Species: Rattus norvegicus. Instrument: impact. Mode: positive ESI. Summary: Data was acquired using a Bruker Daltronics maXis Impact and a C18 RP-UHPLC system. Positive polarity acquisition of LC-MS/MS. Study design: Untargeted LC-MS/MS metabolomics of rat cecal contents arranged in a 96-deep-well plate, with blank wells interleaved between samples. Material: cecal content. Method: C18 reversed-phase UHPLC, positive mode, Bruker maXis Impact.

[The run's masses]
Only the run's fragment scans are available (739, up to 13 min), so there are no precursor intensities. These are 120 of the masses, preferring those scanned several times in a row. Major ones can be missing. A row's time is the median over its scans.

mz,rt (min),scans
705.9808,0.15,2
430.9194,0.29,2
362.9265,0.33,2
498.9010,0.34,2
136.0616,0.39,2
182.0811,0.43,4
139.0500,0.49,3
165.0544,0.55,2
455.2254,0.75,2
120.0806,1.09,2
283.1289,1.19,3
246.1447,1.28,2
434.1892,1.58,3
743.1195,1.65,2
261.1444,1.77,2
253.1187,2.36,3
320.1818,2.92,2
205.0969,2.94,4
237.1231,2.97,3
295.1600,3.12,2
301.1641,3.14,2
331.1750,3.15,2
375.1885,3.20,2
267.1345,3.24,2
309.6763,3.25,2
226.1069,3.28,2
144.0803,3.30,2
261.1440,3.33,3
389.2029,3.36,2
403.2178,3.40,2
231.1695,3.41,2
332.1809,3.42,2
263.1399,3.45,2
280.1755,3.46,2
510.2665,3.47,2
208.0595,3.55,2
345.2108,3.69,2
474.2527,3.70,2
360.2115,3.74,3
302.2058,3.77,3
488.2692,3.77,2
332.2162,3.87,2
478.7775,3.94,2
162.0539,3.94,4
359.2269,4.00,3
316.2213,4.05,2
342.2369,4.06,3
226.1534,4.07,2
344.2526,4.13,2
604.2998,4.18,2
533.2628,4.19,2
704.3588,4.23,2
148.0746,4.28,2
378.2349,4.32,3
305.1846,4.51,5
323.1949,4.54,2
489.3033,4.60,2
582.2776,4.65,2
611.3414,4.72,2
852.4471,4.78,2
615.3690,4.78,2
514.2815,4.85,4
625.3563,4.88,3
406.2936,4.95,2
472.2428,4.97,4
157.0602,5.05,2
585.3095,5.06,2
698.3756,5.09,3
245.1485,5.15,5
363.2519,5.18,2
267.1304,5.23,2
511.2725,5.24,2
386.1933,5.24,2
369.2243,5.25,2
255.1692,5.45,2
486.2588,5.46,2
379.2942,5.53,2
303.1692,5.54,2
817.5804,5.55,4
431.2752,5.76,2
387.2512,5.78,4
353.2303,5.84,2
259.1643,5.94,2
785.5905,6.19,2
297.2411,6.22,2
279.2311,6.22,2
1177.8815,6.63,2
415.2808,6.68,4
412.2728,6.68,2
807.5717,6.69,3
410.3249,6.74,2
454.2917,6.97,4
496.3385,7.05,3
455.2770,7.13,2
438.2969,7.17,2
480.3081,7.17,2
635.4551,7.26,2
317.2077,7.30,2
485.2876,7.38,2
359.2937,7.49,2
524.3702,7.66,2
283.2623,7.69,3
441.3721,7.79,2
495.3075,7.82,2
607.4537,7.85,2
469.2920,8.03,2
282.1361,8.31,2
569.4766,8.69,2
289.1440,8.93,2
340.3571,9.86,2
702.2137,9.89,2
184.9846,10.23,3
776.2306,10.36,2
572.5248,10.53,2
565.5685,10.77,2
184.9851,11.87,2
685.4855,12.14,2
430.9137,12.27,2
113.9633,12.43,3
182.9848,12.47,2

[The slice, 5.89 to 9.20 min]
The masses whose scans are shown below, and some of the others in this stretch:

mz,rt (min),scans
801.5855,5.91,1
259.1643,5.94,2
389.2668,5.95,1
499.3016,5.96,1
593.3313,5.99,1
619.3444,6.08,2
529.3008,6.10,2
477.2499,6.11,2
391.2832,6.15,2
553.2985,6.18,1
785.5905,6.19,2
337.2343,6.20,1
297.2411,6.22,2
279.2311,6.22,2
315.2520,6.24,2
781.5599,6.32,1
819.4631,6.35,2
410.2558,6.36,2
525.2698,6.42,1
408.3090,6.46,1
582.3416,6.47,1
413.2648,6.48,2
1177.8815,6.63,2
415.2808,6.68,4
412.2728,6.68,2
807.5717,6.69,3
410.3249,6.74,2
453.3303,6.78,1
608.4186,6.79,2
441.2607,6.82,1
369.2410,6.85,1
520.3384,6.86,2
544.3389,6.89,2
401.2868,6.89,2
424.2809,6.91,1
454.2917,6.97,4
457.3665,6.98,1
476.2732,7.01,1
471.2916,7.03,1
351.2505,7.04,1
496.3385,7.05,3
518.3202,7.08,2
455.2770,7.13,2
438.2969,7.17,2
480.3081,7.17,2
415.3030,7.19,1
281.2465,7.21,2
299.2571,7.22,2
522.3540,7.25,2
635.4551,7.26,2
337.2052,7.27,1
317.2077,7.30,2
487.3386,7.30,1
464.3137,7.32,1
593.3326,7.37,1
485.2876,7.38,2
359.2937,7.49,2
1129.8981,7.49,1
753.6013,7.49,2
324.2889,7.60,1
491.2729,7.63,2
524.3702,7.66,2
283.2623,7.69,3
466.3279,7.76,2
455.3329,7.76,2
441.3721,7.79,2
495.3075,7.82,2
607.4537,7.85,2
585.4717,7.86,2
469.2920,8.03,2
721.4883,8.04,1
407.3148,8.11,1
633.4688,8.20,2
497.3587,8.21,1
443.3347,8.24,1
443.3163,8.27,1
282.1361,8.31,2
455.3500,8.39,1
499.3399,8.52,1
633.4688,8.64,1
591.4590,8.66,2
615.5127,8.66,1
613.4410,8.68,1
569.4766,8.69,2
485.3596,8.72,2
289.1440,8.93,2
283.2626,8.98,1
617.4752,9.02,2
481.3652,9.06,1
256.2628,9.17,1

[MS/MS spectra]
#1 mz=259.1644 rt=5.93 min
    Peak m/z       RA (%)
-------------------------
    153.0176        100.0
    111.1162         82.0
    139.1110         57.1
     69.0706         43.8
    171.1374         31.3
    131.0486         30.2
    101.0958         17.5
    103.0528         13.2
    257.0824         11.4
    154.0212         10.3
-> Likely formula C12H22N2O4 ([M+H]+, ion C12H23N2O4+).
Peak formulas, by exact mass: m/z 171.1374 C10H19O2+ loss of C2H4N2O2; m/z 139.1110 C9H15O+; m/z 131.0486 C9H7O+; m/z 111.1162 C8H15+; m/z 103.0528 C8H7+; m/z 101.0958 C6H13O+; m/z 69.0706 C5H9+

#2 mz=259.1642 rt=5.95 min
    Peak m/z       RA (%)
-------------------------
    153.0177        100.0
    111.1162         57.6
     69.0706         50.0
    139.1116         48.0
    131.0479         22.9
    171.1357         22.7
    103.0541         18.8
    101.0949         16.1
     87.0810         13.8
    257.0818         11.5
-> Likely formula C12H22N2O4 ([M+H]+, ion C12H23N2O4+).
Peak formulas, by exact mass: m/z 139.1116 C9H15O+; m/z 131.0479 C9H7O+; m/z 111.1162 C8H15+; m/z 103.0541 C8H7+; m/z 101.0949 C6H13O+; m/z 87.0810 C5H11O+; m/z 69.0706 C5H9+

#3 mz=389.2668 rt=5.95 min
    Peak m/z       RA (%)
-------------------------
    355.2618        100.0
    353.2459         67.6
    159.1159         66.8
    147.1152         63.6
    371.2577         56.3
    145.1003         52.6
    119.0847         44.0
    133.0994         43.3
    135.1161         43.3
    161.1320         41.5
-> Ion formula C24H37O4+; adduct and structure open. Class: Steroids and steroid derivatives.
Peak formulas, by exact mass: m/z 371.2577 C24H35O3+ loss of H2O; m/z 353.2459 C24H33O2+ loss of 2 H2O; m/z 161.1320 C12H17+; m/z 159.1159 C12H15+; m/z 147.1152 C11H15+; m/z 145.1003 C11H13+; m/z 135.1161 C10H15+; m/z 119.0847 C9H11+

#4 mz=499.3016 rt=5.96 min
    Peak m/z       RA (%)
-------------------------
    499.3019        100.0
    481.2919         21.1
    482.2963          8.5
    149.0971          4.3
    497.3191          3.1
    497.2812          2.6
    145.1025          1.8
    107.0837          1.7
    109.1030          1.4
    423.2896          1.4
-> Best ion formula, uncertain: C28H44NaO6+. Class: Steroids and steroid derivatives.
Peak formulas, by exact mass: m/z 499.3019 C28H44NaO6+ (precursor); m/z 481.2919 C28H42NaO5+ loss of H2O; m/z 423.2896 C28H39O3+

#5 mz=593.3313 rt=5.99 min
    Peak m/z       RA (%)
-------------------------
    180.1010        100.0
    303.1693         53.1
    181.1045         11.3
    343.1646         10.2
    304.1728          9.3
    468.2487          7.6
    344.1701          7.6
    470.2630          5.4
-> Tentatively Urobilinogen, CCC1=C(C)C(Cc2[nH]c(Cc3[nH]c(CC4NC(=O)C(C)=C4CC)c(C)c3CCC(=O)O)c(CCC(=O)O)c2C)NC1=O (C33H44N4O6, [M+H]+). Class: Tetrapyrroles and derivatives.
Chance of each structure for C33H44N4O6 [M+H]+: Urobilinogen, CCC1=C(C)C(Cc2[nH]c(Cc3[nH]c(CC4NC(=O)C(C)=C4CC)c(C)c3CCC(=O)O)c(CCC(=O)O)c2C)NC1=O: 0.65; CCC1=C(C)C(Cc2[nH]c(Cc3[nH]c(CC4NC(=O)C(CC)=C4C)c(C)c3CCC(=O)O)c(CCC(=O)O)c2C)NC1=O: 0.06; none of these: 0.29
Peak formulas, by exact mass: m/z 470.2630 C26H36N3O5+; m/z 343.1646 C19H23N2O4+; m/z 303.1693 C17H23N2O3+; m/z 180.1010 C10H14NO2+

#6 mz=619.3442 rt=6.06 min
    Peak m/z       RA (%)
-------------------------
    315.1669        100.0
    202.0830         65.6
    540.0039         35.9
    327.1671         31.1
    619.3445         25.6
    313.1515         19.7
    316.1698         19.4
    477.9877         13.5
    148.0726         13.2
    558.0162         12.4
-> Likely Stercobilinogen, CCC1C(=O)NC(Cc2[nH]c(Cc3[nH]c(CC4NC(=O)C(C)C4CC)c(C)c3CCC(=O)O)c(CCC(=O)O)c2C)C1C (C33H48N4O6, [M+Na]+).
Chance of each structure for C33H48N4O6 [M+Na]+: Stercobilinogen, CCC1C(=O)NC(Cc2[nH]c(Cc3[nH]c(CC4NC(=O)C(C)C4CC)c(C)c3CCC(=O)O)c(CCC(=O)O)c2C)C1C: 0.71; none of these: 0.29
Peak formulas, by exact mass: m/z 619.3445 C33H48N4NaO6+ (precursor); m/z 202.0830 C10H13NNaO2+; m/z 148.0726 C7H11NNaO+

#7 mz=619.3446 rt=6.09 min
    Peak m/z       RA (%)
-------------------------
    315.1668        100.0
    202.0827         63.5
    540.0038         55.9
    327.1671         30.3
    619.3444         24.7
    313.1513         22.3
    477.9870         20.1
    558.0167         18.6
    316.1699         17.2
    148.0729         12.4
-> Likely Stercobilinogen, CCC1C(=O)NC(Cc2[nH]c(Cc3[nH]c(CC4NC(=O)C(C)C4CC)c(C)c3CCC(=O)O)c(CCC(=O)O)c2C)C1C (C33H48N4O6, [M+Na]+).
Chance of each structure for C33H48N4O6 [M+Na]+: Stercobilinogen, CCC1C(=O)NC(Cc2[nH]c(Cc3[nH]c(CC4NC(=O)C(C)C4CC)c(C)c3CCC(=O)O)c(CCC(=O)O)c2C)C1C: 0.71; none of these: 0.29
Peak formulas, by exact mass: m/z 619.3444 C33H48N4NaO6+ (precursor); m/z 148.0729 C7H11NNaO+

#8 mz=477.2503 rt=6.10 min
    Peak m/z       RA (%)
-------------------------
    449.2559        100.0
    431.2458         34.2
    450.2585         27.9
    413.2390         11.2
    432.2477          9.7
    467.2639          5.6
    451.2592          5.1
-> Precursor loses CO to 449.2559, CH2O2 to 431.2458.

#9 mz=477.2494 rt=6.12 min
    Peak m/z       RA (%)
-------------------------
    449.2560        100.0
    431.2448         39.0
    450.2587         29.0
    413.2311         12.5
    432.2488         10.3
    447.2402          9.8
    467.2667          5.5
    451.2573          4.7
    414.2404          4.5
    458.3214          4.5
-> Precursor loses CO to 449.2560, CH2O2 to 431.2448.

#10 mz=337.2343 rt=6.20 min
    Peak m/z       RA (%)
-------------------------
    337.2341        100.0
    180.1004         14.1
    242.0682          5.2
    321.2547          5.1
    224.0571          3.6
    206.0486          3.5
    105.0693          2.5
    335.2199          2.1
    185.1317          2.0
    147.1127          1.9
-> Best ion formula, uncertain: C18H34NaO4+. This scan alone may not settle the call.

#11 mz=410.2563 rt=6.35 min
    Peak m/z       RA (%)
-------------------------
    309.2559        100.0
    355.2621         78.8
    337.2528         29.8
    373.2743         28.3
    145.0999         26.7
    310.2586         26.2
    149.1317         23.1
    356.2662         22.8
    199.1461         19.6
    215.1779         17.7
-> Fragments with one fitting formula: 149.1317 C11H17+, 145.0999 C11H13+.

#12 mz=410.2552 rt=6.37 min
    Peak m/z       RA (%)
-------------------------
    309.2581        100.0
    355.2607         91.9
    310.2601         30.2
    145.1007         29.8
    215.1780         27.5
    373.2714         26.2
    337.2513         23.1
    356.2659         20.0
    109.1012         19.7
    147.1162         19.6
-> Fragments with one fitting formula: 147.1162 C11H15+, 145.1007 C11H13+, 109.1012 C8H13+.

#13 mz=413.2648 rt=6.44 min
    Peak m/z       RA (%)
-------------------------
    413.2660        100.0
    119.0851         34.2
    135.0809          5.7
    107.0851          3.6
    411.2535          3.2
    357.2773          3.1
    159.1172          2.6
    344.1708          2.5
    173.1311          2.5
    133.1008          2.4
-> Best ion formula, uncertain: C24H38NaO4+.
Chance of each structure for C24H38O4 [M+Na]+: Apocholic acid, CC(CCC(=O)O)C1CCC2=C3CCC4CC(O)CCC4(C)C3CC(O)C21C: 0.21; 7alpha-hydroxy-3-oxo-5beta-cholan-24-oate, CC(CCC(=O)O)C1CCC2C3C(O)CC4CC(=O)CCC4(C)C3CCC12C: 0.18; CC(CCC(=O)O)C1CCC2C3CC(=O)C4CC(O)CCC4(C)C3CCC12C: 0.13; 3beta-Hydroxy-11-oxo-5beta-cholan-24-oic Acid, CC(CCC(=O)O)C1CCC2C3CCC4CC(O)CCC4(C)C3C(=O)CC12C: 0.05; none of these: 0.43
Peak formulas, by exact mass: m/z 413.2660 C24H38NaO4+ (precursor); m/z 173.1311 C13H17+; m/z 159.1172 C12H15+; m/z 135.0809 C9H11O+; m/z 133.1008 C10H13+; m/z 119.0851 C9H11+; m/z 107.0851 C8H11+

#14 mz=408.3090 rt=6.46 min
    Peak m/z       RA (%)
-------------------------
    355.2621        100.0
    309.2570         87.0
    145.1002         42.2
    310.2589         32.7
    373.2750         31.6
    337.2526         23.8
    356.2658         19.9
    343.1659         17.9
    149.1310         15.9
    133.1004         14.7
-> Best ion formula, uncertain: C24H42NO4+. This ion alone may not settle the call.
Peak formulas, by exact mass: m/z 355.2621 C24H35O2+ loss of 2 H2O + NH3; m/z 337.2526 C24H33O+; m/z 309.2570 C23H33+; m/z 149.1310 C11H17+; m/z 145.1002 C11H13+; m/z 133.1004 C10H13+

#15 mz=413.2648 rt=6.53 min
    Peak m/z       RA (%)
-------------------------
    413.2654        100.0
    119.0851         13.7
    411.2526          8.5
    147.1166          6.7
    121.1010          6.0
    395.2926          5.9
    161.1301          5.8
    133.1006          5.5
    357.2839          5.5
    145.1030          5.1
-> Best ion formula, uncertain: C24H38NaO4+.
Chance of each structure for C24H38O4 [M+Na]+: Apocholic acid, CC(CCC(=O)O)C1CCC2=C3CCC4CC(O)CCC4(C)C3CC(O)C21C: 0.27; none of these: 0.73
Peak formulas, by exact mass: m/z 413.2654 C24H38NaO4+ (precursor); m/z 147.1166 C11H15+; m/z 133.1006 C10H13+; m/z 121.1010 C9H13+; m/z 119.0851 C9H11+

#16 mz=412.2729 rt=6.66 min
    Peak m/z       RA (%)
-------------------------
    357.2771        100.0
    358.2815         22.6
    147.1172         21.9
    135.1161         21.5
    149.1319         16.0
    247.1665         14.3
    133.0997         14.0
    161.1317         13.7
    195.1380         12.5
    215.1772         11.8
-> Fragments with one fitting formula: 161.1317 C12H17+, 149.1319 C11H17+, 147.1172 C11H15+, 135.1161 C10H15+.

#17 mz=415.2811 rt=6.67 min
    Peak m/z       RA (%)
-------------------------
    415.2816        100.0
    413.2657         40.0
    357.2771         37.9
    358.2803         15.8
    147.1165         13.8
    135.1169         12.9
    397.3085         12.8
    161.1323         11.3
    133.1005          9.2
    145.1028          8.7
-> Ion formula C24H40NaO4+; adduct and structure open. Class: Steroids and steroid derivatives.
Peak formulas, by exact mass: m/z 415.2816 C24H40NaO4+ (precursor); m/z 161.1323 C12H17+; m/z 147.1165 C11H15+; m/z 135.1169 C10H15+; m/z 133.1005 C10H13+

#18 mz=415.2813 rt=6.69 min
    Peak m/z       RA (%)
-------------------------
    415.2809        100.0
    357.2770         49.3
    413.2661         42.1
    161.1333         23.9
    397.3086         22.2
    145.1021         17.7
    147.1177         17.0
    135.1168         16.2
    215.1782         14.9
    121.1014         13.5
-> Likely formula C24H40O4 ([M+Na]+, ion C24H40NaO4+). Class: Steroids and steroid derivatives.
Chance of each structure for C24H40O4 [M+Na]+: Deoxycholic acid, CC(CCC(=O)O)C1CCC2C3CCC4CC(O)CCC4(C)C3CC(O)C12C: 0.19; CC(CCC(=O)O)C1CCC2C1C(C)CC1C2C(O)CC2CC(O)CCC21C: 0.06; CC(CCC(=O)O)C1CCC2C3CCC4CC(O)CCC4(C)C3C(O)CC12C: 0.06; 11beta,12beta-Dihydroxy-5beta-cholan-24-oic Acid, CC(CCC(=O)O)C1CCC2C3CCC4CCCCC4(C)C3C(O)C(O)C12C: 0.05; Avideoxycholic acid, CC(CCC(=O)O)C1C(O)CC2C3CCC4CC(O)CCC4(C)C3CCC21C: 0.05; none of these: 0.59
Peak formulas, by exact mass: m/z 415.2809 C24H40NaO4+ (precursor); m/z 215.1782 C16H23+; m/z 135.1168 C10H15+; m/z 121.1014 C9H13+

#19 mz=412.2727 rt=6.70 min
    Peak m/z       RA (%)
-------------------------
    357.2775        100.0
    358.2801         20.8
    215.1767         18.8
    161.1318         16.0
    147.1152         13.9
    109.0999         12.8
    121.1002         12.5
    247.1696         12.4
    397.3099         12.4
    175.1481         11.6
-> Fragments with one fitting formula: 161.1318 C12H17+, 121.1002 C9H13+.

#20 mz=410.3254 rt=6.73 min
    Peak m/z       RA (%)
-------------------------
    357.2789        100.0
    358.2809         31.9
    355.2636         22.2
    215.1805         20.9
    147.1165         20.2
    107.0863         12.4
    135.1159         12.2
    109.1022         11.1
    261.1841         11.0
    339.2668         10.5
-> Appears at about the same time as scan 18, and the two masses fit one molecule, C24H40O4, as [M+Na]+ there and [M+NH4]+ here. [M+NH4]+ of C24H40O4; probably ChenoDeoxyCholic acid, CC(CCC(=O)O)C1CCC2C3C(O)CC4CC(O)CCC4(C)C3CCC12C or a near isomer. Class: Steroids and steroid derivatives.
Peak formulas, by exact mass: m/z 357.2789 C24H37O2+ loss of 2 H2O + NH3; m/z 339.2668 C24H35O+; m/z 147.1165 C11H15+; m/z 135.1159 C10H15+

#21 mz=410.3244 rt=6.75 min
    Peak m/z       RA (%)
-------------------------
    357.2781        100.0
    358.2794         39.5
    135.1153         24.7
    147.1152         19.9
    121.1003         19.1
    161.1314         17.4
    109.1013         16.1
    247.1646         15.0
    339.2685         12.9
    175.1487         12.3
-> Appears at about the same time as scan 18, and the two masses fit one molecule, C24H40O4, as [M+Na]+ there and [M+NH4]+ here. [M+NH4]+ of C24H40O4; probably Deoxycholic acid, CC(CCC(=O)O)C1CCC2C3CCC4CC(O)CCC4(C)C3CC(O)C12C or a near isomer. Class: Steroids and steroid derivatives.
Chance of each structure for C24H40O4 [M+NH4]+: Deoxycholic acid, CC(CCC(=O)O)C1CCC2C3CCC4CC(O)CCC4(C)C3CC(O)C12C: 0.40; Hyodeoxycholic acid, CC(CCC(=O)O)C1CCC2C3CC(O)C4CC(O)CCC4(C)C3CCC12C: 0.08; ChenoDeoxyCholic acid, CC(CCC(=O)O)C1CCC2C3C(O)CC4CC(O)CCC4(C)C3CCC12C: 0.08; CC(CCC(=O)O)C1CCC2C3CCC4CC(O)CCC4(C)C3C(O)CC12C: 0.04; 11beta,12beta-Dihydroxy-5beta-cholan-24-oic Acid, CC(CCC(=O)O)C1CCC2C3CCC4CCCCC4(C)C3C(O)C(O)C12C: 0.04; none of these: 0.36
Peak formulas, by exact mass: m/z 357.2781 C24H37O2+ loss of 2 H2O + NH3; m/z 339.2685 C24H35O+; m/z 161.1314 C12H17+; m/z 147.1152 C11H15+; m/z 135.1153 C10H15+; m/z 121.1003 C9H13+; m/z 109.1013 C8H13+

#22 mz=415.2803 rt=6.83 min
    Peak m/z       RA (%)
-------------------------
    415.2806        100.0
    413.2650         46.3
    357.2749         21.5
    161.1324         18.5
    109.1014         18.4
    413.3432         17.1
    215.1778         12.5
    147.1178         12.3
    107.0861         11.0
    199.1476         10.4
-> Comes out with scan 20, and the two masses fit one molecule, C24H40O4, as [M+NH4]+ there and [M+Na]+ here. The ion is then C24H40NaO4+.
Peak formulas, by exact mass: m/z 415.2806 C24H40NaO4+ (precursor); m/z 357.2749 C22H38NaO2+ loss of C2H2O2; m/z 215.1778 C16H23+; m/z 199.1476 C15H19+; m/z 161.1324 C12H17+; m/z 109.1014 C8H13+; m/z 107.0861 C8H11+

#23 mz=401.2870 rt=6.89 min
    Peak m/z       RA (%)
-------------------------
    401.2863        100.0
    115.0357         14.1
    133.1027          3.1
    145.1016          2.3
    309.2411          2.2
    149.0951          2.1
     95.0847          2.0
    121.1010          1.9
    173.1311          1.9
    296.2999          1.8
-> Likely formula C20H42O6 ([M+Na]+, ion C20H42NaO6+). This scan alone may not settle the call.
Peak formulas, by exact mass: m/z 401.2863 C20H42NaO6+ (precursor); m/z 309.2411 C19H33O3+; m/z 173.1311 C13H17+; m/z 149.0951 C10H13O+; m/z 145.1016 C11H13+; m/z 121.1010 C9H13+; m/z 115.0357 C3H8NaO3+; m/z 95.0847 C7H11+

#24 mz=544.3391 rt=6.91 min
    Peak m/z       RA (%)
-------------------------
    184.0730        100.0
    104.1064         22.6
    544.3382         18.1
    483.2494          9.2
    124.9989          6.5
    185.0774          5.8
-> Probably LPC 20:4, C28H50NO7P, as [M+H]+.
Peak formulas, by exact mass: m/z 544.3382 C28H51NO7P+ (precursor); m/z 184.0730 C5H15NO4P+; m/z 124.9989 C2H6O4P+; m/z 104.1064 C5H14NO+

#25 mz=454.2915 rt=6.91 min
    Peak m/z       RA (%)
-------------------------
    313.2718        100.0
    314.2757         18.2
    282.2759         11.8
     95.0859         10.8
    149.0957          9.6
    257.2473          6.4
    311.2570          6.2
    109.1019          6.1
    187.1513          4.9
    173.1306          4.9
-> Level 3: LPE 16:0 | C21H44NO7P | [M+H]+. The spectrum gives chain length, not branching or attachment site.
Peak formulas, by exact mass: m/z 313.2718 C19H37O3+; m/z 311.2570 C19H35O3+; m/z 257.2473 C16H33O2+; m/z 149.0957 C10H13O+; m/z 95.0859 C7H11+

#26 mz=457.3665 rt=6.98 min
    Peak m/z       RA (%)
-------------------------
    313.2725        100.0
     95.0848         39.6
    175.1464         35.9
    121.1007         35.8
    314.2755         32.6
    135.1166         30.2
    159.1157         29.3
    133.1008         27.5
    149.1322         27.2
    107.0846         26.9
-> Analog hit: Soyaspongenol C | CC1(C)C=CC2(C)CCC3(C)C(=CCC4C5(C)CCC(O)C(C)(CO)C5CCC43C)C2C1 | [M+H]+ | delta +15.9949 | +O. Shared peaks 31, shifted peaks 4. Ion C30H49O3+, neutral C30H48O3. The link is tentative.
Peak formulas, by exact mass: m/z 175.1464 C13H19+; m/z 159.1157 C12H15+; m/z 149.1322 C11H17+; m/z 135.1166 C10H15+; m/z 133.1008 C10H13+; m/z 121.1007 C9H13+; m/z 107.0846 C8H11+; m/z 95.0848 C7H11+

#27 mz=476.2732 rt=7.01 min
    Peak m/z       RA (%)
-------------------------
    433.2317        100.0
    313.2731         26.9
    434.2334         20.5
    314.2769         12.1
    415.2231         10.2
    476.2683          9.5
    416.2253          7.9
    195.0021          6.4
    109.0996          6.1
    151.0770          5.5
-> Comes out with scan 25, and together they fit one molecule, C21H44NO7P, as [M+H]+ there and [M+Na]+ here. Probably PE O-16:0, C21H44NO7P, as [M+Na]+. This ion alone may not settle the call.
Peak formulas, by exact mass: m/z 476.2683 C21H44NNaO7P+ (precursor); m/z 433.2317 C19H39NaO7P+ loss of C2H5N; m/z 415.2231 C19H37NaO6P+ loss of C2H7NO; m/z 313.2731 C19H37O3+; m/z 195.0021 C3H9NaO6P+

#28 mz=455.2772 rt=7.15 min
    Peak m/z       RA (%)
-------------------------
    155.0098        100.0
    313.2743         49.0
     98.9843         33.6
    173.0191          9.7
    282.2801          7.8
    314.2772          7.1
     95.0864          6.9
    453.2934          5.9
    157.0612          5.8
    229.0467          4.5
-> Likely formula C21H43O8P ([M+H]+, ion C21H44O8P+). This scan alone may not settle the call.
Peak formulas, by exact mass: m/z 313.2743 C19H37O3+; m/z 229.0467 C6H14O7P+; m/z 157.0612 C4H14O4P+; m/z 155.0098 C3H8O5P+; m/z 98.9843 H4O4P+

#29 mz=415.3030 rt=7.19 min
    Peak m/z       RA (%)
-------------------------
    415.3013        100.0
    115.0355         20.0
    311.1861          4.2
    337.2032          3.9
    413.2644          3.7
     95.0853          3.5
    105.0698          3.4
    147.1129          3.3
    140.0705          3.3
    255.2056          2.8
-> Fragments with one fitting formula: 140.0705 C7H10NO2+, 105.0698 C8H9+, 95.0853 C7H11+.

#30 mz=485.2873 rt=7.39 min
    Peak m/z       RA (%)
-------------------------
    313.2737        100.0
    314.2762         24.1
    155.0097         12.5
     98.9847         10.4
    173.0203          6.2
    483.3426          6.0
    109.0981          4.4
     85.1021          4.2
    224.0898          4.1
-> Tentatively the lipid LPG 16:0 (C22H45O9P, [M+H]+).
Peak formulas, by exact mass: m/z 313.2737 C19H37O3+; m/z 173.0203 C3H10O6P+; m/z 155.0097 C3H8O5P+; m/z 98.9847 H4O4P+

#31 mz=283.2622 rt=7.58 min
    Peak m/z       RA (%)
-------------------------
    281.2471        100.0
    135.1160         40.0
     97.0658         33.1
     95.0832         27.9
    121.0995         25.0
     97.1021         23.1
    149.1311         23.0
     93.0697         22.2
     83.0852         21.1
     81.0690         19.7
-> Ion formula C18H35O2+; adduct and structure open.

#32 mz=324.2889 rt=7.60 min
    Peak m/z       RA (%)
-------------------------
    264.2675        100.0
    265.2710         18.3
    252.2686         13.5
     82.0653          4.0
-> Ion formula C20H38NO2+; adduct and structure open. Class: Sphingolipids.
Peak formulas, by exact mass: m/z 264.2675 C18H34N+ loss of C2H4O2; m/z 252.2686 C17H34N+ loss of C3H4O2; m/z 82.0653 C5H8N+

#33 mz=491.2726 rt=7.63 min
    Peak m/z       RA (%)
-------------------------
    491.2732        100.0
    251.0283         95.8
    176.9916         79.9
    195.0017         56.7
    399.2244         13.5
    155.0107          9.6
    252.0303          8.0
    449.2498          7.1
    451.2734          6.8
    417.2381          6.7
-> Tentatively the lipid LPG O-16:1 (C22H45O8P, [M+Na]+).
Peak formulas, by exact mass: m/z 491.2732 C22H45NaO8P+ (precursor); m/z 399.2244 C19H37NaO5P+ loss of C3H8O3; m/z 251.0283 C6H13NaO7P+; m/z 195.0017 C3H9NaO6P+; m/z 176.9916 C3H7NaO5P+

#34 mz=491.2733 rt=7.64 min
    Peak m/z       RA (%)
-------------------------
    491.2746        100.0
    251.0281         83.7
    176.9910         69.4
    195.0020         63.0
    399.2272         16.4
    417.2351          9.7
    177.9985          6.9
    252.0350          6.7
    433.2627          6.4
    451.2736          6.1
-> Tentatively the lipid LPG O-16:1 (C22H45O8P, [M+Na]+).
Peak formulas, by exact mass: m/z 491.2746 C22H45NaO8P+ (precursor); m/z 417.2351 C19H39NaO6P+ loss of C3H6O2; m/z 251.0281 C6H13NaO7P+; m/z 195.0020 C3H9NaO6P+; m/z 176.9910 C3H7NaO5P+

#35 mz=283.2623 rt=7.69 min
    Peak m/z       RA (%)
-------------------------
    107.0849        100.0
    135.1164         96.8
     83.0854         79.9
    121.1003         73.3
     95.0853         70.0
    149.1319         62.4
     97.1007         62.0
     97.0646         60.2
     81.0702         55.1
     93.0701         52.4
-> Ion formula C18H35O2+; adduct and structure open. Class: Fatty Acyls.
Peak formulas, by exact mass: m/z 149.1319 C11H17+; m/z 135.1164 C10H15+; m/z 121.1003 C9H13+; m/z 107.0849 C8H11+; m/z 97.1007 C7H13+; m/z 97.0646 C6H9O+; m/z 95.0853 C7H11+; m/z 93.0701 C7H9+; m/z 83.0854 C6H11+; m/z 81.0702 C6H9+

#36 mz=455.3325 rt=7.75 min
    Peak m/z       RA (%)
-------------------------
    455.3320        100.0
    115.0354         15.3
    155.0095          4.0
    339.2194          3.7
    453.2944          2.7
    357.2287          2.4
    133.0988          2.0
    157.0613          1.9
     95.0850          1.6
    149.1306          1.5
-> Likely formula C24H48O6 ([M+Na]+, ion C24H48NaO6+).
Peak formulas, by exact mass: m/z 455.3320 C24H48NaO6+ (precursor); m/z 115.0354 C3H8NaO3+; m/z 95.0850 C7H11+

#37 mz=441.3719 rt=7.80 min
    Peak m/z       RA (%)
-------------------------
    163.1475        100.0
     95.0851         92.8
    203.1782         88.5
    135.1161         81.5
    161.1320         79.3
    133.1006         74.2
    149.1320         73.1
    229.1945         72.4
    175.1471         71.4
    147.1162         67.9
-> Ion formula C30H49O2+; adduct and structure open. Class: Prenol lipids.
Peak formulas, by exact mass: m/z 229.1945 C17H25+; m/z 203.1782 C15H23+; m/z 175.1471 C13H19+; m/z 163.1475 C12H19+; m/z 161.1320 C12H17+; m/z 149.1320 C11H17+; m/z 147.1162 C11H15+; m/z 135.1161 C10H15+; m/z 133.1006 C10H13+; m/z 95.0851 C7H11+

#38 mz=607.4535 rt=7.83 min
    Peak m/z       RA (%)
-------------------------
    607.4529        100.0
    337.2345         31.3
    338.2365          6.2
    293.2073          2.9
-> Best ion formula, uncertain: C34H64NaO7+.
Peak formulas, by exact mass: m/z 607.4529 C34H64NaO7+ (precursor); m/z 293.2073 C16H30NaO3+

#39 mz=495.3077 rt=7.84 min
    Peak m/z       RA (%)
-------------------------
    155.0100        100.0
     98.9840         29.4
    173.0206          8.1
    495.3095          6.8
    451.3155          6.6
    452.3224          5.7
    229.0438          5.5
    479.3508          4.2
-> Likely formula C24H47O8P ([M+H]+, ion C24H48O8P+). Class: Glycerophospholipids.
Peak formulas, by exact mass: m/z 495.3095 C24H48O8P+ (precursor); m/z 451.3155 C23H48O6P+ loss of CO2; m/z 173.0206 C3H10O6P+; m/z 155.0100 C3H8O5P+; m/z 98.9840 H4O4P+

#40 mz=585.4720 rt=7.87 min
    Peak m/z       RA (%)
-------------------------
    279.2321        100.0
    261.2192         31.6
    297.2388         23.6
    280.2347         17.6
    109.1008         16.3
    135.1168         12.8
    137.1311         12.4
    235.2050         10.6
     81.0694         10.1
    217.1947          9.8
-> Best ion formula, uncertain: C34H65O7+.
Peak formulas, by exact mass: m/z 279.2321 C18H31O2+; m/z 261.2192 C18H29O+; m/z 235.2050 C16H27O+; m/z 217.1947 C16H25+; m/z 137.1311 C10H17+; m/z 135.1168 C10H15+; m/z 109.1008 C8H13+; m/z 81.0694 C6H9+

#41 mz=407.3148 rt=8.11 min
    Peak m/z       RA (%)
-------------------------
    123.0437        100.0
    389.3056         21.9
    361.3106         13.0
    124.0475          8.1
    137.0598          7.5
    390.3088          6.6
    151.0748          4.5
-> Likely formula C25H42O4 ([M+H]+, ion C25H43O4+).
Peak formulas, by exact mass: m/z 389.3056 C25H41O3+ loss of H2O; m/z 361.3106 C24H41O2+ loss of CH2O2; m/z 151.0748 C9H11O2+; m/z 137.0598 C8H9O2+; m/z 123.0437 C7H7O2+

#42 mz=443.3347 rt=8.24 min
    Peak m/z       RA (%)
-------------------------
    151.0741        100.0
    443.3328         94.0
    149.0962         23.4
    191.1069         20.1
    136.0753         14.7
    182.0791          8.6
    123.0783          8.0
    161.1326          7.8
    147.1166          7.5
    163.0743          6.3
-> Fragments with one fitting formula: 161.1326 C12H17+, 149.0962 C10H13O+, 147.1166 C11H15+.

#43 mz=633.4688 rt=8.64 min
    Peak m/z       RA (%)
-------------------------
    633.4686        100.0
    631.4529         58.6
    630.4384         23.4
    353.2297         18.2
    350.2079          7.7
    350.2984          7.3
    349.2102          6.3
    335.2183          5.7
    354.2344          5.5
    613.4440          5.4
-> Likely formula C36H66O7 ([M+Na]+, ion C36H66NaO7+).

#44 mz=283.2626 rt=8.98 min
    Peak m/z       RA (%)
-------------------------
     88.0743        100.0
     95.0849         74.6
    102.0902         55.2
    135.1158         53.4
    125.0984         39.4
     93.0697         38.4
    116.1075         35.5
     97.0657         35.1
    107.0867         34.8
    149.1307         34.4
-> Best ion formula, uncertain: C18H35O2+. This spectrum alone may not be enough to confirm it. Much of the strong signal is not assigned to this ion.

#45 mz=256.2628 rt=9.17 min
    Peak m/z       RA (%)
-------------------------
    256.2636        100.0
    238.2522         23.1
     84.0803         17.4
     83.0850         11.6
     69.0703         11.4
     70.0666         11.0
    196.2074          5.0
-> Likely formula C16H33NO ([M+H]+, ion C16H34NO+).
Peak formulas, by exact mass: m/z 256.2636 C16H34NO+ (precursor); m/z 238.2522 C16H32N+ loss of H2O; m/z 84.0803 C5H10N+; m/z 83.0850 C6H11+; m/z 69.0703 C5H9+

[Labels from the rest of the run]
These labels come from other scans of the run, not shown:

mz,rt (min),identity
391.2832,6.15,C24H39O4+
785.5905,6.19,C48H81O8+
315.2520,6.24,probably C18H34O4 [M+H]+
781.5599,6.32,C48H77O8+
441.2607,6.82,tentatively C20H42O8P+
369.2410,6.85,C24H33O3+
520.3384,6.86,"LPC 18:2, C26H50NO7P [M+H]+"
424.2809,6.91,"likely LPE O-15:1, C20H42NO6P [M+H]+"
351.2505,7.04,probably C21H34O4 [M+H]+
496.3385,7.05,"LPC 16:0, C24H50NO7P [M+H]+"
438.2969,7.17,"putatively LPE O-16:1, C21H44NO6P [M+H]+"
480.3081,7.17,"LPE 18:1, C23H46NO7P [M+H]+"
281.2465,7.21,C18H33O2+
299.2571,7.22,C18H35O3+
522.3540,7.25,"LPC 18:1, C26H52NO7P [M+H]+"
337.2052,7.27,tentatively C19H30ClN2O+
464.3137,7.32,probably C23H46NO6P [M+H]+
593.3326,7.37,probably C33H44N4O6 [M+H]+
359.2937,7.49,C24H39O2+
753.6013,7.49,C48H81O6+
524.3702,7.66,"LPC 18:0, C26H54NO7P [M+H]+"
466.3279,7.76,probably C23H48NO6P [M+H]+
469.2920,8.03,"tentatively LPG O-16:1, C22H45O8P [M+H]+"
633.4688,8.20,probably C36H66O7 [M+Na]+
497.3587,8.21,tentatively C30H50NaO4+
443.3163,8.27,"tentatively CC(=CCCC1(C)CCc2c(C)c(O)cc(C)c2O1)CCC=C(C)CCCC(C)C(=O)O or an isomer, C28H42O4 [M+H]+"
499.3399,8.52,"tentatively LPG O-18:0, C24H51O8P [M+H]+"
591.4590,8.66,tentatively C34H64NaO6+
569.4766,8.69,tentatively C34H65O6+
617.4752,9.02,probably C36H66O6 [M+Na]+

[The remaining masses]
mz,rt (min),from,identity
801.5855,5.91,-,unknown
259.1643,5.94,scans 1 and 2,probably C12H22N2O4 [M+H]+
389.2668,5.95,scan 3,C24H37O4+
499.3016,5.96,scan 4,tentatively C28H44NaO6+
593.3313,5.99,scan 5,"tentatively Urobilinogen, C33H44N4O6 [M+H]+"
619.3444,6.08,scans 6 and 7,"likely Stercobilinogen, C33H48N4O6 [M+Na]+"
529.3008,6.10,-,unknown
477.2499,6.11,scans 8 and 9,unknown
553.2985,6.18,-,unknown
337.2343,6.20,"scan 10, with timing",probably [M+Na]+ of the molecule that gives 315.2520 (C18H34O4)
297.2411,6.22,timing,probably [M+H-H2O]+ of the molecule that gives 315.2520 (C18H34O4)
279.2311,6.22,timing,probably [M+H-2H2O]+ of the molecule that gives 315.2520 (C18H34O4)
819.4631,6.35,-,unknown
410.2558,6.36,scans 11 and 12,unknown
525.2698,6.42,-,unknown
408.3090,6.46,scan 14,tentatively C24H42NO4+
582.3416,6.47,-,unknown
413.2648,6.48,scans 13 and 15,tentatively C24H38NaO4+
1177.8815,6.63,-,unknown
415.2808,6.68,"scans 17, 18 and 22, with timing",probably [M+Na]+ of the molecule that gives 410.3249 (likely ChenoDeoxyCholic acid or an isomer)
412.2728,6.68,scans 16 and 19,unknown
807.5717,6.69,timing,probably [2M+Na]+ of the molecule that gives 410.3249 (likely ChenoDeoxyCholic acid or an isomer)
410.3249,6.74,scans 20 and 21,"likely ChenoDeoxyCholic acid or an isomer, C24H40O4 [M+NH4]+"
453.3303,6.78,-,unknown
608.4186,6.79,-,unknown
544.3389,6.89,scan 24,"likely LPC 20:4, C28H50NO7P [M+H]+"
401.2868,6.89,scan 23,probably C20H42O6 [M+Na]+
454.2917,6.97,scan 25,"LPE 16:0, C21H44NO7P [M+H]+"
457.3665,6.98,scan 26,probably C30H48O3 [M+H]+
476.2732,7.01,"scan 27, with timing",probably [M+Na]+ of the molecule that gives 454.2917 (LPE 16:0)
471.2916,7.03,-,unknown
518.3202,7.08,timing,probably [M+Na]+ of the molecule that gives 496.3385 (LPC 16:0)
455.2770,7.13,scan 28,probably C21H43O8P [M+H]+
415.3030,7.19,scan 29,unknown
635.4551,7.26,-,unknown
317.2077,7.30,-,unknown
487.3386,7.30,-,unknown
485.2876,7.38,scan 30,"tentatively LPG 16:0, C22H45O9P [M+H]+"
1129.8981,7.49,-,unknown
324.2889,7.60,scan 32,C20H38NO2+
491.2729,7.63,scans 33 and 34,"tentatively LPG O-16:1, C22H45O8P [M+Na]+"
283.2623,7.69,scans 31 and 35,probably C18H35O2+
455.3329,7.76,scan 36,probably C24H48O6 [M+Na]+
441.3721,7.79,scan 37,C30H49O2+
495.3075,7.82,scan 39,probably C24H47O8P [M+H]+
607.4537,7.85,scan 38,tentatively C34H64NaO7+
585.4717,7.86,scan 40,tentatively C34H65O7+
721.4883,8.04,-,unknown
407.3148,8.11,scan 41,probably C25H42O4 [M+H]+
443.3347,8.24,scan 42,unknown
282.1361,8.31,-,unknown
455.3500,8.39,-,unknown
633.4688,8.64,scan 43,probably C36H66O7 [M+Na]+
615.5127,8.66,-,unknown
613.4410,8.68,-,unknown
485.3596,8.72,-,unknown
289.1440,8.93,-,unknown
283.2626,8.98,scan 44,tentatively C18H35O2+ (the spectrum may be mixed)
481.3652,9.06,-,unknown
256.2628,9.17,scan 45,probably C16H33NO [M+H]+

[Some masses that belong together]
- At 6.24 min, 4 masses probably come from one molecule, C18H34O4: 315.2520 [M+H]+, 337.2343 [M+Na]+, 297.2411 [M+H-H2O]+ and 279.2311 [M+H-2H2O]+.
- At 6.74 min, 3 masses probably come from one molecule, likely ChenoDeoxyCholic acid or an isomer (C24H40O4): 410.3249 [M+NH4]+, 415.2808 [M+Na]+ and 807.5717 [2M+Na]+.
- At 6.97 min, 2 masses probably come from one molecule, LPE 16:0 (C21H44NO7P): 454.2917 [M+H]+ and 476.2732 [M+Na]+.
- At 7.05 min, 2 masses probably come from one molecule, LPC 16:0 (C24H50NO7P): 496.3385 [M+H]+ and 518.3202 [M+Na]+.